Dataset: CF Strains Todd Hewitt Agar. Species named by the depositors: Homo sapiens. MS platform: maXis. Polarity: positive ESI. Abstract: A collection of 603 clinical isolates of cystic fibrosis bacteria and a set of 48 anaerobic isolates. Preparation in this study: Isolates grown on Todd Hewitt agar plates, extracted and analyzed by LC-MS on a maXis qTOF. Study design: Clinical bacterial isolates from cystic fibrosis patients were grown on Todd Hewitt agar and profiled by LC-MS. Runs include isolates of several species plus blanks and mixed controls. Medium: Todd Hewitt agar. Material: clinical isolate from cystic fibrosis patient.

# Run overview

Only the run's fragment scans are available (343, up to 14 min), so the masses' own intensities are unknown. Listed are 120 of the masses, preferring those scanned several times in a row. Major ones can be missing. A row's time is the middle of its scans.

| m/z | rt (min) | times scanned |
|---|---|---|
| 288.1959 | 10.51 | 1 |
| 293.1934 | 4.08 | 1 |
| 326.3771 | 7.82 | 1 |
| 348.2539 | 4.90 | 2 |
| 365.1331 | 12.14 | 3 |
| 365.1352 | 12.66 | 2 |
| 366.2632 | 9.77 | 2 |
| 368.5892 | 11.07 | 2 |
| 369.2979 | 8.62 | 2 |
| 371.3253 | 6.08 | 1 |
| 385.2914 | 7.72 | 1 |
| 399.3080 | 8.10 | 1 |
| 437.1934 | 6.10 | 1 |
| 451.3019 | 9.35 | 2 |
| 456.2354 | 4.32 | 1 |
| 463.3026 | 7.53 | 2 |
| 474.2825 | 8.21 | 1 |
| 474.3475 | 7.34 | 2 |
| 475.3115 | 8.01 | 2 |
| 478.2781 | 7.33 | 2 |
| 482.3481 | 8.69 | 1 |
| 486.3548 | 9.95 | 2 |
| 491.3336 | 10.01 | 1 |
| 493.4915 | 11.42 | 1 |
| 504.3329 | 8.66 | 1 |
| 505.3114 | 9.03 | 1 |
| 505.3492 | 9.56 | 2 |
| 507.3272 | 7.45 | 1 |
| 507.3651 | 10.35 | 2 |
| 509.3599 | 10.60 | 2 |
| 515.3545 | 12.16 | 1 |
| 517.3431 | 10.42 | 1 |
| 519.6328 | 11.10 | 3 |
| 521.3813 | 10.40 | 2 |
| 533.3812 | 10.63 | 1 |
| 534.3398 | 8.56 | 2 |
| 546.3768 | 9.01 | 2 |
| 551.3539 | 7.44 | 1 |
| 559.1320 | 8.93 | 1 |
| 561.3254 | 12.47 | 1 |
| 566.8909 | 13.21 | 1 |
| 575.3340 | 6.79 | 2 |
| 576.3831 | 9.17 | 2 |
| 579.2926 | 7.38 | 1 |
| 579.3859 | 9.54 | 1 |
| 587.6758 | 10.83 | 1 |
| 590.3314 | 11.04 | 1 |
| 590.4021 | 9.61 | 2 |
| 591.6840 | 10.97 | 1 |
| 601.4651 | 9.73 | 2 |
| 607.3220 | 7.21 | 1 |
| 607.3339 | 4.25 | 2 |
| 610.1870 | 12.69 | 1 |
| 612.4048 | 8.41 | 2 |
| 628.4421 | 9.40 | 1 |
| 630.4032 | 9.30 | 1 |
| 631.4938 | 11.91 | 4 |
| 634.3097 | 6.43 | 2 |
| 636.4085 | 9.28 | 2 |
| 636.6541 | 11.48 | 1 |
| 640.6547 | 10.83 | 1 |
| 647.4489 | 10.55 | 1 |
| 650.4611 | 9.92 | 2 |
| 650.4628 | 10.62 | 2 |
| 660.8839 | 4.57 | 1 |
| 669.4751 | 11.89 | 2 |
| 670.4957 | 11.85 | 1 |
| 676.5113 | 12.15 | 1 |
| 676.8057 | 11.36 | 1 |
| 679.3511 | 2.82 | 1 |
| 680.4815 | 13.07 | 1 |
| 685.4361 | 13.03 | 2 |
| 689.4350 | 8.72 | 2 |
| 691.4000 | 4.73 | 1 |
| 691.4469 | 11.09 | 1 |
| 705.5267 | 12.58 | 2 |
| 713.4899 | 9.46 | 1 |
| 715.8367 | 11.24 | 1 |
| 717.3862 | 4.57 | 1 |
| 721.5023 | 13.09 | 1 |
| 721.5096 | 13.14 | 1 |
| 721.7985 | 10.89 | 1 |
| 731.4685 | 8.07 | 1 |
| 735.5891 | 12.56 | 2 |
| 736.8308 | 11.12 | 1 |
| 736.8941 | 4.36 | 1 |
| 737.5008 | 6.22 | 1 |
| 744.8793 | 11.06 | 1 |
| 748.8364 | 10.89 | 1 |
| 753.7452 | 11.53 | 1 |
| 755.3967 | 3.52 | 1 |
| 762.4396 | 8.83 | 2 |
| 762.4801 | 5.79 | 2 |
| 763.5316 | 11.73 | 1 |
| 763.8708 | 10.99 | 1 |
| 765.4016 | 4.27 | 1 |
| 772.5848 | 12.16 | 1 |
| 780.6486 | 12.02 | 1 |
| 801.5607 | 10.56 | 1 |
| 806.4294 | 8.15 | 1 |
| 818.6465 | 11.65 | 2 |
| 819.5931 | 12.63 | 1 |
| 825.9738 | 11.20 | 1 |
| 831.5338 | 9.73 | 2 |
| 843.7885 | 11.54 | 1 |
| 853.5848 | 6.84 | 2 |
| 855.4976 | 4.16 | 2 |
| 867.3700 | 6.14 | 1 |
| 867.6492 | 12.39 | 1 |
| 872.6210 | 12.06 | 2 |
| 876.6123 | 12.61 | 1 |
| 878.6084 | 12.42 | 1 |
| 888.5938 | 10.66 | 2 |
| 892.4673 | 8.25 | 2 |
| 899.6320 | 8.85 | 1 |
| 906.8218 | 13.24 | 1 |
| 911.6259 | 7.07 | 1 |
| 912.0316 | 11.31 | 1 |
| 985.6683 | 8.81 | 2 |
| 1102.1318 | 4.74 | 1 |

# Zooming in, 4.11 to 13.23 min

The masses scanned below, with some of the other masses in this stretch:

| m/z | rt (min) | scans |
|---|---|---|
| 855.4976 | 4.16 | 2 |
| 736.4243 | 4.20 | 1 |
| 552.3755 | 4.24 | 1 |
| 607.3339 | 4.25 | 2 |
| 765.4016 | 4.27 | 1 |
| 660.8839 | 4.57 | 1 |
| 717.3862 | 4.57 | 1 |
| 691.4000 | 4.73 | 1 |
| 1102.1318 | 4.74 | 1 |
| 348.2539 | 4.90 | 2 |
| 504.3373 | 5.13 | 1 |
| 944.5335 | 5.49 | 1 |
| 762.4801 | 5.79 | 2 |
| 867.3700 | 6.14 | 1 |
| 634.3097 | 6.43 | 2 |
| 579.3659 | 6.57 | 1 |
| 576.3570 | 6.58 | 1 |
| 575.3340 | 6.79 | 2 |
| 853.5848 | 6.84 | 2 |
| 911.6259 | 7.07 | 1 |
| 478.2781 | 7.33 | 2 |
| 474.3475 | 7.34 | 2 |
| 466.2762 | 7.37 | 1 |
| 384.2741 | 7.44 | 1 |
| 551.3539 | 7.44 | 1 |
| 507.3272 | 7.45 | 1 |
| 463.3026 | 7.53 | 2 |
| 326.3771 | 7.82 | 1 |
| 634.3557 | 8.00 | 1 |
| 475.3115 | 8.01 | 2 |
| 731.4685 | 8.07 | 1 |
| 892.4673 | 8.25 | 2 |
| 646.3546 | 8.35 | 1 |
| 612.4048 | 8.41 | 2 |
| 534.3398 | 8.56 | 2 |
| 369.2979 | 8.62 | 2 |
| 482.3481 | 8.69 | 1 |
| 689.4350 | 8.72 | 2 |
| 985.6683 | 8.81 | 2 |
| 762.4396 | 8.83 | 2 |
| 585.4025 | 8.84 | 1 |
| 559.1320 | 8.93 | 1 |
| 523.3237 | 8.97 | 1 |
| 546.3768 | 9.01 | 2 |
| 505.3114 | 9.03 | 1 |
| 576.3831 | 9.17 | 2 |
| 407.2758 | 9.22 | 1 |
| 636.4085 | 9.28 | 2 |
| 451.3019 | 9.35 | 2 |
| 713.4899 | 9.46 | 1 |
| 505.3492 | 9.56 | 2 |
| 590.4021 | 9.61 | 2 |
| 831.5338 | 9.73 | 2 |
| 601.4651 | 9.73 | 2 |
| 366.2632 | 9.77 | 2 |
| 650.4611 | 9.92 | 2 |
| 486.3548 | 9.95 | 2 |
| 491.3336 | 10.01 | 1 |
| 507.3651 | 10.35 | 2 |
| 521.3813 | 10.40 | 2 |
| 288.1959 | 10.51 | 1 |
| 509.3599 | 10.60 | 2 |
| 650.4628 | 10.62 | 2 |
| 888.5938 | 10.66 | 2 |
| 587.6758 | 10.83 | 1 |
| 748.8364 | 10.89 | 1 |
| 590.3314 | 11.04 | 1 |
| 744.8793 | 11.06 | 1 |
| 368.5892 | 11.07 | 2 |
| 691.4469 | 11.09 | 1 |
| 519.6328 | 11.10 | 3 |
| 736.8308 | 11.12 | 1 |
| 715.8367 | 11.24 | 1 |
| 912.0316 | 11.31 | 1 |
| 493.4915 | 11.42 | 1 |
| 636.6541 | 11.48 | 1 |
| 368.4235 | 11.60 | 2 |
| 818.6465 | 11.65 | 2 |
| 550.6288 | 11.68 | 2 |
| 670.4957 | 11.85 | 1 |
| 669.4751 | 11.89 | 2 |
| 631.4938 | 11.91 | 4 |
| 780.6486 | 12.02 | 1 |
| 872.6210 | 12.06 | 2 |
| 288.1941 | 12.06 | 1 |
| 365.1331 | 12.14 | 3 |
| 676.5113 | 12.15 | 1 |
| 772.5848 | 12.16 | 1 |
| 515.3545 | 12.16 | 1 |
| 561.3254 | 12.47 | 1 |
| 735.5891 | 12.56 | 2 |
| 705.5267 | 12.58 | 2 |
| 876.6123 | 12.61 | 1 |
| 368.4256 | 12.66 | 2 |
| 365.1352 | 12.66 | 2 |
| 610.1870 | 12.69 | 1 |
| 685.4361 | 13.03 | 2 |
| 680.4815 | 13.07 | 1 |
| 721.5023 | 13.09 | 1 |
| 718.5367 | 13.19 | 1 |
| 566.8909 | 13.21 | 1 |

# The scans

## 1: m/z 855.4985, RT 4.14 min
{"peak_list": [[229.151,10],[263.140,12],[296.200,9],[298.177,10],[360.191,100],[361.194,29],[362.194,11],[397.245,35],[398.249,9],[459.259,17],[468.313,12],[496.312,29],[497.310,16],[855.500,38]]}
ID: Ion formula probably C43H67N8O10+. Estimated probability 0.72.
Structure candidates for C43H66N8O10 [M+H]+, most likely first: CC(C)C(NC(=O)C(NC(=O)C1CCCN1C(=O)C(N)C(C)O)C(C)C)C(=O)NC(C(=O)N1CCCC1C(=O)N1CCCC1C(=O)NC(Cc1ccccc1)C(=O)O)C(C)C: 15% | other: 85%

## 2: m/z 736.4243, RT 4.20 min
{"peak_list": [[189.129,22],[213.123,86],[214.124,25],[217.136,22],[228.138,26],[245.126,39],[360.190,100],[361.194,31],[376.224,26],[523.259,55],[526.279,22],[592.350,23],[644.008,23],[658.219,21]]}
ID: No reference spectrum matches. No confident formula.

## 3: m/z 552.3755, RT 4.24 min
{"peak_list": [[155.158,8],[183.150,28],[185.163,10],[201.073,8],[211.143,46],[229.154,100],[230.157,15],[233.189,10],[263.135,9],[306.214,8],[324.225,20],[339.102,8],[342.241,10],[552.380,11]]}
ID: Ion C28H50N5O6+, likely [M+H]+ of C28H49N5O6; structure open. Estimated probability 0.79.
Structure candidates for C28H49N5O6 [M+H]+, most likely first: CCC(C)C(N)C(=O)N1CCCC1C(=O)NC(C(=O)N1CCCC1C(=O)NC(C(=O)O)C(C)CC)C(C)CC (in silico): 15% | CC(C)CC(N)C(=O)N1CCCC1C(=O)NC(CC(C)C)C(=O)N1CCCC1C(=O)NC(CC(C)C)C(=O)O: 4% | other: 81%

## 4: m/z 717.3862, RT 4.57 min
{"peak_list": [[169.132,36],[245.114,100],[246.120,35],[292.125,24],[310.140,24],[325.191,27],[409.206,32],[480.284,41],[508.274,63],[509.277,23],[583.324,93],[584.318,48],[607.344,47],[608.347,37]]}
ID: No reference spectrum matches. No confident formula.

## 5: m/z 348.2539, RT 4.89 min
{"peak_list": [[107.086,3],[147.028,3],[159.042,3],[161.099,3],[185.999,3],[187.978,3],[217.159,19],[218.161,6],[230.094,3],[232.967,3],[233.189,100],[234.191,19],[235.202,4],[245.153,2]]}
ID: Ion formula C21H34NO3+; adduct and structure open. Estimated probability 0.95.

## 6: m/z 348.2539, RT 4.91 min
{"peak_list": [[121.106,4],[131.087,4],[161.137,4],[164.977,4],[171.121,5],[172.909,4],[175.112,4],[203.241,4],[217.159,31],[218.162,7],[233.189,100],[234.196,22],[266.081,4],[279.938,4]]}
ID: Ion formula C21H34NO3+; adduct and structure open. Estimated probability 0.95.

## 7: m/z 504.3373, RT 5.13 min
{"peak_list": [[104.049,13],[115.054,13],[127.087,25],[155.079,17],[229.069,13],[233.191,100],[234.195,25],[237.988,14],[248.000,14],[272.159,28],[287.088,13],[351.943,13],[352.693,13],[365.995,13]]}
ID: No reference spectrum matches. No confident formula. Small ions: 127.087 C6H11N2O+, 115.054 C9H7+.

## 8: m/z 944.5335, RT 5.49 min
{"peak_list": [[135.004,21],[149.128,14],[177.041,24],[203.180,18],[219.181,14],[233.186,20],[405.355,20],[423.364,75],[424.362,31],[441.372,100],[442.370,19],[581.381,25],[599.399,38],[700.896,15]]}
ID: Ion formula probably C51H78NO15+. Estimated probability 0.58.

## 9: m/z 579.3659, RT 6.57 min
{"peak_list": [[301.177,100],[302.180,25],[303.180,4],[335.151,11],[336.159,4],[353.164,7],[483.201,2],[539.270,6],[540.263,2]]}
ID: Ion formula C34H52NaO6+; adduct and structure open. Estimated probability 0.94.

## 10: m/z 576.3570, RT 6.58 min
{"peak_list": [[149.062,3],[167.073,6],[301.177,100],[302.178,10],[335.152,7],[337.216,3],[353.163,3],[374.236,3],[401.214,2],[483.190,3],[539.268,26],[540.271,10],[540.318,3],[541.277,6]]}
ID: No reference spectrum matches. Tentative formulas, best first: C29H54NO8S+, score 0.09.

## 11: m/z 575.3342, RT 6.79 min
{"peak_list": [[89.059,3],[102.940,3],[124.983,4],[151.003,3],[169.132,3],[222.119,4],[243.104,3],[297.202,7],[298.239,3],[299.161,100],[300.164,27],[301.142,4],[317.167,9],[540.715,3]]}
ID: Ion formula probably C34H48NaO6+. Estimated probability 0.56.

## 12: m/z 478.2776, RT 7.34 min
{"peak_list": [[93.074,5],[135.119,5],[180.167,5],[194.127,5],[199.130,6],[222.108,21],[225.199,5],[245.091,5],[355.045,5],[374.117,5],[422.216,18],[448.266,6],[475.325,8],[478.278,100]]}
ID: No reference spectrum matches. No confident formula. Precursor loses CH2O to 448.266, C4H8 to 422.216.

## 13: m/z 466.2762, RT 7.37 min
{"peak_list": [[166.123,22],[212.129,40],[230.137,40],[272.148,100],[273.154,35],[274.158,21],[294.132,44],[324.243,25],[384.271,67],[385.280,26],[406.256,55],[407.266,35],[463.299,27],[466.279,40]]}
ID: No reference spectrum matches. No confident formula. Precursor loses C2H4O2 to 406.256. Small ions: 166.123 C10H16NO+.

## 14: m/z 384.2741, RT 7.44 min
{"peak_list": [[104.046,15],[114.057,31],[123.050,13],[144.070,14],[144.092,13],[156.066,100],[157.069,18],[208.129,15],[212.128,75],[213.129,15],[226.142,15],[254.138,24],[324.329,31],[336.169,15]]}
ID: Ion formula probably C21H38NO5+. Estimated probability 0.80.

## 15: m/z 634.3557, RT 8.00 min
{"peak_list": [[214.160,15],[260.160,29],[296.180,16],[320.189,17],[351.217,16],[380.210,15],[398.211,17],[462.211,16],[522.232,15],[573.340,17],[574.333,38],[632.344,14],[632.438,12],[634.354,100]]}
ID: Ion formula probably C30H48N7O8+. The call may need more than this one scan. Estimated probability 0.62.

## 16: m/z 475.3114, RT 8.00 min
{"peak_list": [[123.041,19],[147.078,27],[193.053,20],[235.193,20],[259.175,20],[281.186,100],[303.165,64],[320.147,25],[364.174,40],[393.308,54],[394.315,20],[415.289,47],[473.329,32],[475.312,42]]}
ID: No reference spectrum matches. No confident formula. Precursor loses C2H4O2 to 415.289.

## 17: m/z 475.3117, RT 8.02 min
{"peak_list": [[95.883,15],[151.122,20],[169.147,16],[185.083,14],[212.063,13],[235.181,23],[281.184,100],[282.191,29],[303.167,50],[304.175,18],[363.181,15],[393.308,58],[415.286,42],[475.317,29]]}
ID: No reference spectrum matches. No confident formula.

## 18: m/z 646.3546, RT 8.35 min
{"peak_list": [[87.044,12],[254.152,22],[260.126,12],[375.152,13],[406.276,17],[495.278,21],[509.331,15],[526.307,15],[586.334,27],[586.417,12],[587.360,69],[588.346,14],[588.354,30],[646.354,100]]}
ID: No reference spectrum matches. No confident formula. Precursor loses C2H4O2 to 586.334. Small ions: 87.044 C4H7O2+.

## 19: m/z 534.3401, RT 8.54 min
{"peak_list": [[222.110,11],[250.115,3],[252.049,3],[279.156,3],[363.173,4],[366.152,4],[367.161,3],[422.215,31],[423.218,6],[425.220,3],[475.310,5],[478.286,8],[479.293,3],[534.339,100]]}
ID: Ion formula probably C28H49NNaO7+. Estimated probability 0.51.

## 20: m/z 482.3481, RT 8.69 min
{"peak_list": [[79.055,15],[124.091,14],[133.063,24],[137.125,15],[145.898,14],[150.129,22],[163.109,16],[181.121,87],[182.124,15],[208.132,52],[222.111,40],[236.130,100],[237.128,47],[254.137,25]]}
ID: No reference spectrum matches. No confident formula. Small ions: 79.055 C6H7+.

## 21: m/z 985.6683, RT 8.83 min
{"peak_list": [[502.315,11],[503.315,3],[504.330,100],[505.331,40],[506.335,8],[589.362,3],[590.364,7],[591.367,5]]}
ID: Ion formula probably C54H94N2NaO12+. Estimated probability 0.65.

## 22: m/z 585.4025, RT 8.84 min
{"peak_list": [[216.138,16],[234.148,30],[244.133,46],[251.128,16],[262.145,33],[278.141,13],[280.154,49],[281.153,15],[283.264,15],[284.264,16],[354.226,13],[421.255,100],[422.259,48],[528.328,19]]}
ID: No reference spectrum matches. Tentative formulas, best first: C31H58N2O6P+, score 0.11.

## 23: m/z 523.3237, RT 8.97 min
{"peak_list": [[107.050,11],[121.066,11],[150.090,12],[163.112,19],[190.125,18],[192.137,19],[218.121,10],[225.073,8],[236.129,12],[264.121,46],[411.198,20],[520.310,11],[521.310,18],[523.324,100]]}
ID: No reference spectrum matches. No confident formula. Small ions: 163.112 C11H15O+.

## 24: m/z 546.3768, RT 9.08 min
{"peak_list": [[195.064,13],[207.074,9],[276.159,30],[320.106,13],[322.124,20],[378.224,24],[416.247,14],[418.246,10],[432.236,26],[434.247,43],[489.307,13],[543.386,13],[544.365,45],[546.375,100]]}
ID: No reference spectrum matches. No confident formula.

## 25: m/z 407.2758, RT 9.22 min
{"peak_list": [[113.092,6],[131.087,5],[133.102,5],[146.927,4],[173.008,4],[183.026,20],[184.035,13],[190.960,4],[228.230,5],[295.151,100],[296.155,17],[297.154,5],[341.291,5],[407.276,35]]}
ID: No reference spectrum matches. Tentative formulas, best first: C19H39N2O7+, score 0.10.

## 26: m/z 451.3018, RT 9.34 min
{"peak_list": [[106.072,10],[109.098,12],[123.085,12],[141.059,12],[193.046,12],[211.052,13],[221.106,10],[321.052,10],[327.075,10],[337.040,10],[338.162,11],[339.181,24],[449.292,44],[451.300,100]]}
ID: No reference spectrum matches. No confident formula.

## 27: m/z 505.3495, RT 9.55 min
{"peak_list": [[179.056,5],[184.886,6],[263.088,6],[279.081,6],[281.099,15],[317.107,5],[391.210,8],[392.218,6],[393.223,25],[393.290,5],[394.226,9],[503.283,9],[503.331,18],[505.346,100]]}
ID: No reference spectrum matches. No confident formula.

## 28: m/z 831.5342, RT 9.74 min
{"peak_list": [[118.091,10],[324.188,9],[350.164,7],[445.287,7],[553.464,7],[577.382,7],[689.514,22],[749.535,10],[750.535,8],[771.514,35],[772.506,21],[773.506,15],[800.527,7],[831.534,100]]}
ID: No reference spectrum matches. No confident formula. Precursor loses C2H4O2 to 771.514.

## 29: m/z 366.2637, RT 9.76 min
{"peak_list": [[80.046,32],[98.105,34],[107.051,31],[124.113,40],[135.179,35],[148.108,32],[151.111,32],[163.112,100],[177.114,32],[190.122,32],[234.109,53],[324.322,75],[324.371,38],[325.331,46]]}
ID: Ion formula probably C21H36NO4+. Some main peaks are unassigned, so the spectrum may be mixed.

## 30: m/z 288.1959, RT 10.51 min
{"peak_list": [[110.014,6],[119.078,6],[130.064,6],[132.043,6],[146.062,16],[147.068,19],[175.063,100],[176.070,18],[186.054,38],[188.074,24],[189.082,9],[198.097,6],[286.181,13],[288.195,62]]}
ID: Ion formula C18H26NO2+; adduct and structure open. Estimated probability 0.99. Class: Quinolines and derivatives.

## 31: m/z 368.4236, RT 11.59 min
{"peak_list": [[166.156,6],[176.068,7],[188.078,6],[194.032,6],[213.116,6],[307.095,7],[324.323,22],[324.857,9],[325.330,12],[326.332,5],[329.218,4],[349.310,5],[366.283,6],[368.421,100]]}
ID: Ion formula probably C25H54N+. This scan alone may not settle the call.

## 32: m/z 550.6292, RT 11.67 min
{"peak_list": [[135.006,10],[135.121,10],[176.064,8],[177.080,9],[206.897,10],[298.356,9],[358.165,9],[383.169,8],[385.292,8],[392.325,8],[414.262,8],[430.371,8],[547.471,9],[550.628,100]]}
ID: Ion formula probably C38H80N+. This scan alone may not settle the call.

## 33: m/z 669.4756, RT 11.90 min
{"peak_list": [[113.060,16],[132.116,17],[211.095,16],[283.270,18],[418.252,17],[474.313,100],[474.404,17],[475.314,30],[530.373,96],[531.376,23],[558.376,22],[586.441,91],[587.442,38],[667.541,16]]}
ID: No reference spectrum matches. No confident formula. Small ions: 113.060 C6H9O2+.

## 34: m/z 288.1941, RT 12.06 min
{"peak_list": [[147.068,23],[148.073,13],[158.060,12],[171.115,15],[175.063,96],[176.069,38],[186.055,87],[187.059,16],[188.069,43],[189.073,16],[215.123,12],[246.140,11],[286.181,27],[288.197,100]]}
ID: Ion formula C18H26NO2+; adduct and structure open. Estimated probability 1.00. Class: Quinolines and derivatives.

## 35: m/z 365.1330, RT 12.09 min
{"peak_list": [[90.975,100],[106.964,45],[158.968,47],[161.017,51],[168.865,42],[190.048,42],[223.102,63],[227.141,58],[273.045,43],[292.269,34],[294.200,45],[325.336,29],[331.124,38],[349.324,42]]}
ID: Ion formula probably C20H22NaO5+. This scan alone may not settle the call. Some main peaks are unassigned, so the spectrum may be mixed.

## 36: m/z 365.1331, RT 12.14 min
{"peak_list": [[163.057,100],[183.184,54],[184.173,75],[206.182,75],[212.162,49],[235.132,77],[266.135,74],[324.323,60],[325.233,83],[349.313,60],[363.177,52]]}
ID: Ion formula probably C20H22NaO5+. This scan alone may not settle the call. Some main peaks are unassigned, so the spectrum may be mixed.

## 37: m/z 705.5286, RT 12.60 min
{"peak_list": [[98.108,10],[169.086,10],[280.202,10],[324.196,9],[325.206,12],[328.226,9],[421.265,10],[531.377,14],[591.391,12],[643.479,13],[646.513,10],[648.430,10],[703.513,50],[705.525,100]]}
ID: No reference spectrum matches. No confident formula.

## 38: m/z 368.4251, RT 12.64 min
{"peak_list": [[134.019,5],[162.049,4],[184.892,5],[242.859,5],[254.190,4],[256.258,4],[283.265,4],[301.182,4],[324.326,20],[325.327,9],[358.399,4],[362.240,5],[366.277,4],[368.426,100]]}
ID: Ion formula probably C25H54N+. This scan alone may not settle the call.

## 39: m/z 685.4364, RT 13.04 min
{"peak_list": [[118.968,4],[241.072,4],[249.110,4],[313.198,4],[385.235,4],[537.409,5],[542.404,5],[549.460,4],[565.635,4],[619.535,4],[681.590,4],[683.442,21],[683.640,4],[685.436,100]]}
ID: Ion formula probably C42H63NaO4P+. Another ion of the same compound would help confirm this.

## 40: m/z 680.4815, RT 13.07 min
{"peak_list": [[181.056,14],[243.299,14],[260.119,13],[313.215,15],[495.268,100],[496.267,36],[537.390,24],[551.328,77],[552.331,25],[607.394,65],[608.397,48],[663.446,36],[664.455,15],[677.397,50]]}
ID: [M+NH4]+ of C42H63O4P; best candidate, uncertain: Tris(2,4-di-tert-butylphenyl)phosphate, CC(C)(C)c1ccc(OP(=O)(Oc2ccc(C(C)(C)C)cc2C(C)(C)C)Oc2ccc(C(C)(C)C)cc2C(C)(C)C)c(C(C)(C)C)c1.

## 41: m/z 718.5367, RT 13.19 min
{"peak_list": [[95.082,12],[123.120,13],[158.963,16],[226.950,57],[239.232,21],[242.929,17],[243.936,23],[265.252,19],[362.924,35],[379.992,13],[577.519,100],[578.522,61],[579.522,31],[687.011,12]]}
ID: Fragments are those of a phosphatidylethanolamine. Mass fits PE 34:1, C39H76NO8P, as [M+H]+.

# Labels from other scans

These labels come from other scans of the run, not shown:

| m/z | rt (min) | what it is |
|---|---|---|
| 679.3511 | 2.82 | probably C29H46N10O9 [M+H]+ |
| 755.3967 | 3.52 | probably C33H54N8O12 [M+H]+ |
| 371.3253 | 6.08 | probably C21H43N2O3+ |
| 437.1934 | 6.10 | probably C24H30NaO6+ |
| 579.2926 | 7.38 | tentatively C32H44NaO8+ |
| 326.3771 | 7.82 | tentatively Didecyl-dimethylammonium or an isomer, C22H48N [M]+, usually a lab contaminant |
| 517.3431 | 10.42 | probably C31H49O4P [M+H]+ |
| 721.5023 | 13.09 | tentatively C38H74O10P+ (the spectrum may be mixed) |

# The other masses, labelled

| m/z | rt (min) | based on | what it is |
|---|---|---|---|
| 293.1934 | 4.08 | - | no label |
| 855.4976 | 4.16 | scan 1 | tentatively C43H67N8O10+ |
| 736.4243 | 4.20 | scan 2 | no label |
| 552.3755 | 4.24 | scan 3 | probably C28H49N5O6 [M+H]+ |
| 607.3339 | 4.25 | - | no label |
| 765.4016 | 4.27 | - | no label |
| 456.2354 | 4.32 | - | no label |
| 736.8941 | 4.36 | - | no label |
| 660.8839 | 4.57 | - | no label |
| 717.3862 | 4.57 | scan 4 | no label |
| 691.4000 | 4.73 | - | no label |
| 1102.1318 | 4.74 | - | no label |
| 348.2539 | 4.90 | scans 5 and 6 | C21H34NO3+ |
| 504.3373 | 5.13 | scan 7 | no label |
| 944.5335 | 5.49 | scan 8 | tentatively C51H78NO15+ |
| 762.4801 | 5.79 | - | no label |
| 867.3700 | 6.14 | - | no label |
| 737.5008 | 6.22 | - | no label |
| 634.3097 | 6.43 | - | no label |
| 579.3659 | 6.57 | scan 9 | C34H52NaO6+ |
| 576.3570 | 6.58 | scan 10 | no label |
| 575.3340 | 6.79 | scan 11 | tentatively C34H48NaO6+ |
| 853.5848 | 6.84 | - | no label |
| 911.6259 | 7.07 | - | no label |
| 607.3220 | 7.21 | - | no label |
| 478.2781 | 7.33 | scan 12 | no label |
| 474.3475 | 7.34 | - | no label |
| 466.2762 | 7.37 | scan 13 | no label |
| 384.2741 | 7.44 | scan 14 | tentatively C21H38NO5+ |
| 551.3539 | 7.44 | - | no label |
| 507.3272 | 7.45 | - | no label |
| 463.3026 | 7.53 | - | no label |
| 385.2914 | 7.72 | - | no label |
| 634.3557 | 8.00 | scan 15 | tentatively C30H48N7O8+ |
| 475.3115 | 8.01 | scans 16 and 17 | no label |
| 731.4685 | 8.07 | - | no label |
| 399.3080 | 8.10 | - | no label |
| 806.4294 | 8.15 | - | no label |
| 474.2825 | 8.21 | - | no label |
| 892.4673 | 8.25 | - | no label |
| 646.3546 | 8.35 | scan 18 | no label |
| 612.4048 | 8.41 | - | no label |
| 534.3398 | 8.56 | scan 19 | tentatively C28H49NNaO7+ |
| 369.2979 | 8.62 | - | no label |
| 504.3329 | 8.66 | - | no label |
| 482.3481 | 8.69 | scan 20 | no label |
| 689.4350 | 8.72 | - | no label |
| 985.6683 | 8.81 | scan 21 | tentatively C54H94N2NaO12+ |
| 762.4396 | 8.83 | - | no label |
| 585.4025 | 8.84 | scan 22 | no label |
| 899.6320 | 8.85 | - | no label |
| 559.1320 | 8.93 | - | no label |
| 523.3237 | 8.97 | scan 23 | no label |
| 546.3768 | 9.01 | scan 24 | no label |
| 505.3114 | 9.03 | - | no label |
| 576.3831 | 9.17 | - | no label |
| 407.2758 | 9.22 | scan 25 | no label |
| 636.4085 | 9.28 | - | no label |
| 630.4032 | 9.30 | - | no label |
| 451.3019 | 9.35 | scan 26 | no label |
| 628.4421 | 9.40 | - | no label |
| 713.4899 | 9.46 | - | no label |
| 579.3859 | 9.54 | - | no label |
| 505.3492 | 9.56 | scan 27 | no label |
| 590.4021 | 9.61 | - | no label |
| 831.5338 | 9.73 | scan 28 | no label |
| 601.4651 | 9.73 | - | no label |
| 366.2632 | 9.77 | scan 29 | tentatively C21H36NO4+ (the spectrum may be mixed) |
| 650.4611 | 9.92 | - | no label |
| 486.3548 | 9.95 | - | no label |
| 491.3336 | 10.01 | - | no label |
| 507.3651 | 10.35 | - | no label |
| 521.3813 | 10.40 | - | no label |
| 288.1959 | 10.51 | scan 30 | C18H26NO2+ |
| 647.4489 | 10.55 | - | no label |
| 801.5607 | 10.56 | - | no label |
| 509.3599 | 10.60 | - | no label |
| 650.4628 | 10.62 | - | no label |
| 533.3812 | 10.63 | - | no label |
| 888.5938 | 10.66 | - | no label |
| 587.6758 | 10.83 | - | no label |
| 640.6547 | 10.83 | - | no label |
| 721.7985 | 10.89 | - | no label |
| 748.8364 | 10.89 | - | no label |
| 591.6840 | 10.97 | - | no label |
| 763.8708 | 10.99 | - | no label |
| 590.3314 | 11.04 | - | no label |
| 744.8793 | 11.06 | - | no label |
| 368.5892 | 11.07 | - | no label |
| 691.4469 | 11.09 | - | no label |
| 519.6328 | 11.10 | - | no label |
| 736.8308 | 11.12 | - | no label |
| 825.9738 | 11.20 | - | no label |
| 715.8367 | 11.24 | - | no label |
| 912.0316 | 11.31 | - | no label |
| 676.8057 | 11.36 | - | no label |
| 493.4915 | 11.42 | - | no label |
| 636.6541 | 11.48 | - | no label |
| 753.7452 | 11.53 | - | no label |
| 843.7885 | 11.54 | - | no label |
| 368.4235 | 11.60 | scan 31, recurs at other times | tentatively C25H54N+ (perhaps background, or a peak's tail) |
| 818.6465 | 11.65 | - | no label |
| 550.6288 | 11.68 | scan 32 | tentatively C38H80N+ |
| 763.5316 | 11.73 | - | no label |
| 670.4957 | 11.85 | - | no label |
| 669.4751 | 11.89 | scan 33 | no label |
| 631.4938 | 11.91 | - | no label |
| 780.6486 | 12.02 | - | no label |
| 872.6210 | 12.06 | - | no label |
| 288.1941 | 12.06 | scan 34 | C18H26NO2+ |
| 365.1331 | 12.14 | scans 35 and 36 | tentatively C20H22NaO5+ (the spectrum may be mixed) |
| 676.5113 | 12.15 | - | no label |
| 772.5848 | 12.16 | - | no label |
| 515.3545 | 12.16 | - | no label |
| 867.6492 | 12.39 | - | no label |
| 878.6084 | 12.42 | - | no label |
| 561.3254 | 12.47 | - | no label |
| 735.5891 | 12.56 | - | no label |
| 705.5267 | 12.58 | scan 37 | no label |
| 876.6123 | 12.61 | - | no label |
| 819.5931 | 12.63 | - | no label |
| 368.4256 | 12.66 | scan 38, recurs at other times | tentatively C25H54N+ (perhaps background, or a peak's tail) |
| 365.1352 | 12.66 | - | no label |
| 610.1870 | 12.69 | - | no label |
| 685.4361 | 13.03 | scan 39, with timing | probably [M+Na]+ of the molecule that gives 680.4815 (tentatively Tris(2,4-di-tert-butylphenyl)phosphate), usually a lab contaminant |
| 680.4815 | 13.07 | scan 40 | tentatively Tris(2,4-di-tert-butylphenyl)phosphate, C42H63O4P [M+NH4]+, usually a lab contaminant |
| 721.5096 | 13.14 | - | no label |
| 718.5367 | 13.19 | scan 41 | PE 34:1, C39H76NO8P [M+H]+ |
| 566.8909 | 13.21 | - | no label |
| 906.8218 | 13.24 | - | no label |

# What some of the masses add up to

- At 13.07 min, 2 masses probably come from one molecule, tentatively Tris(2,4-di-tert-butylphenyl)phosphate (C42H63O4P), usually a lab contaminant: 680.4815 [M+NH4]+ and 685.4361 [M+Na]+.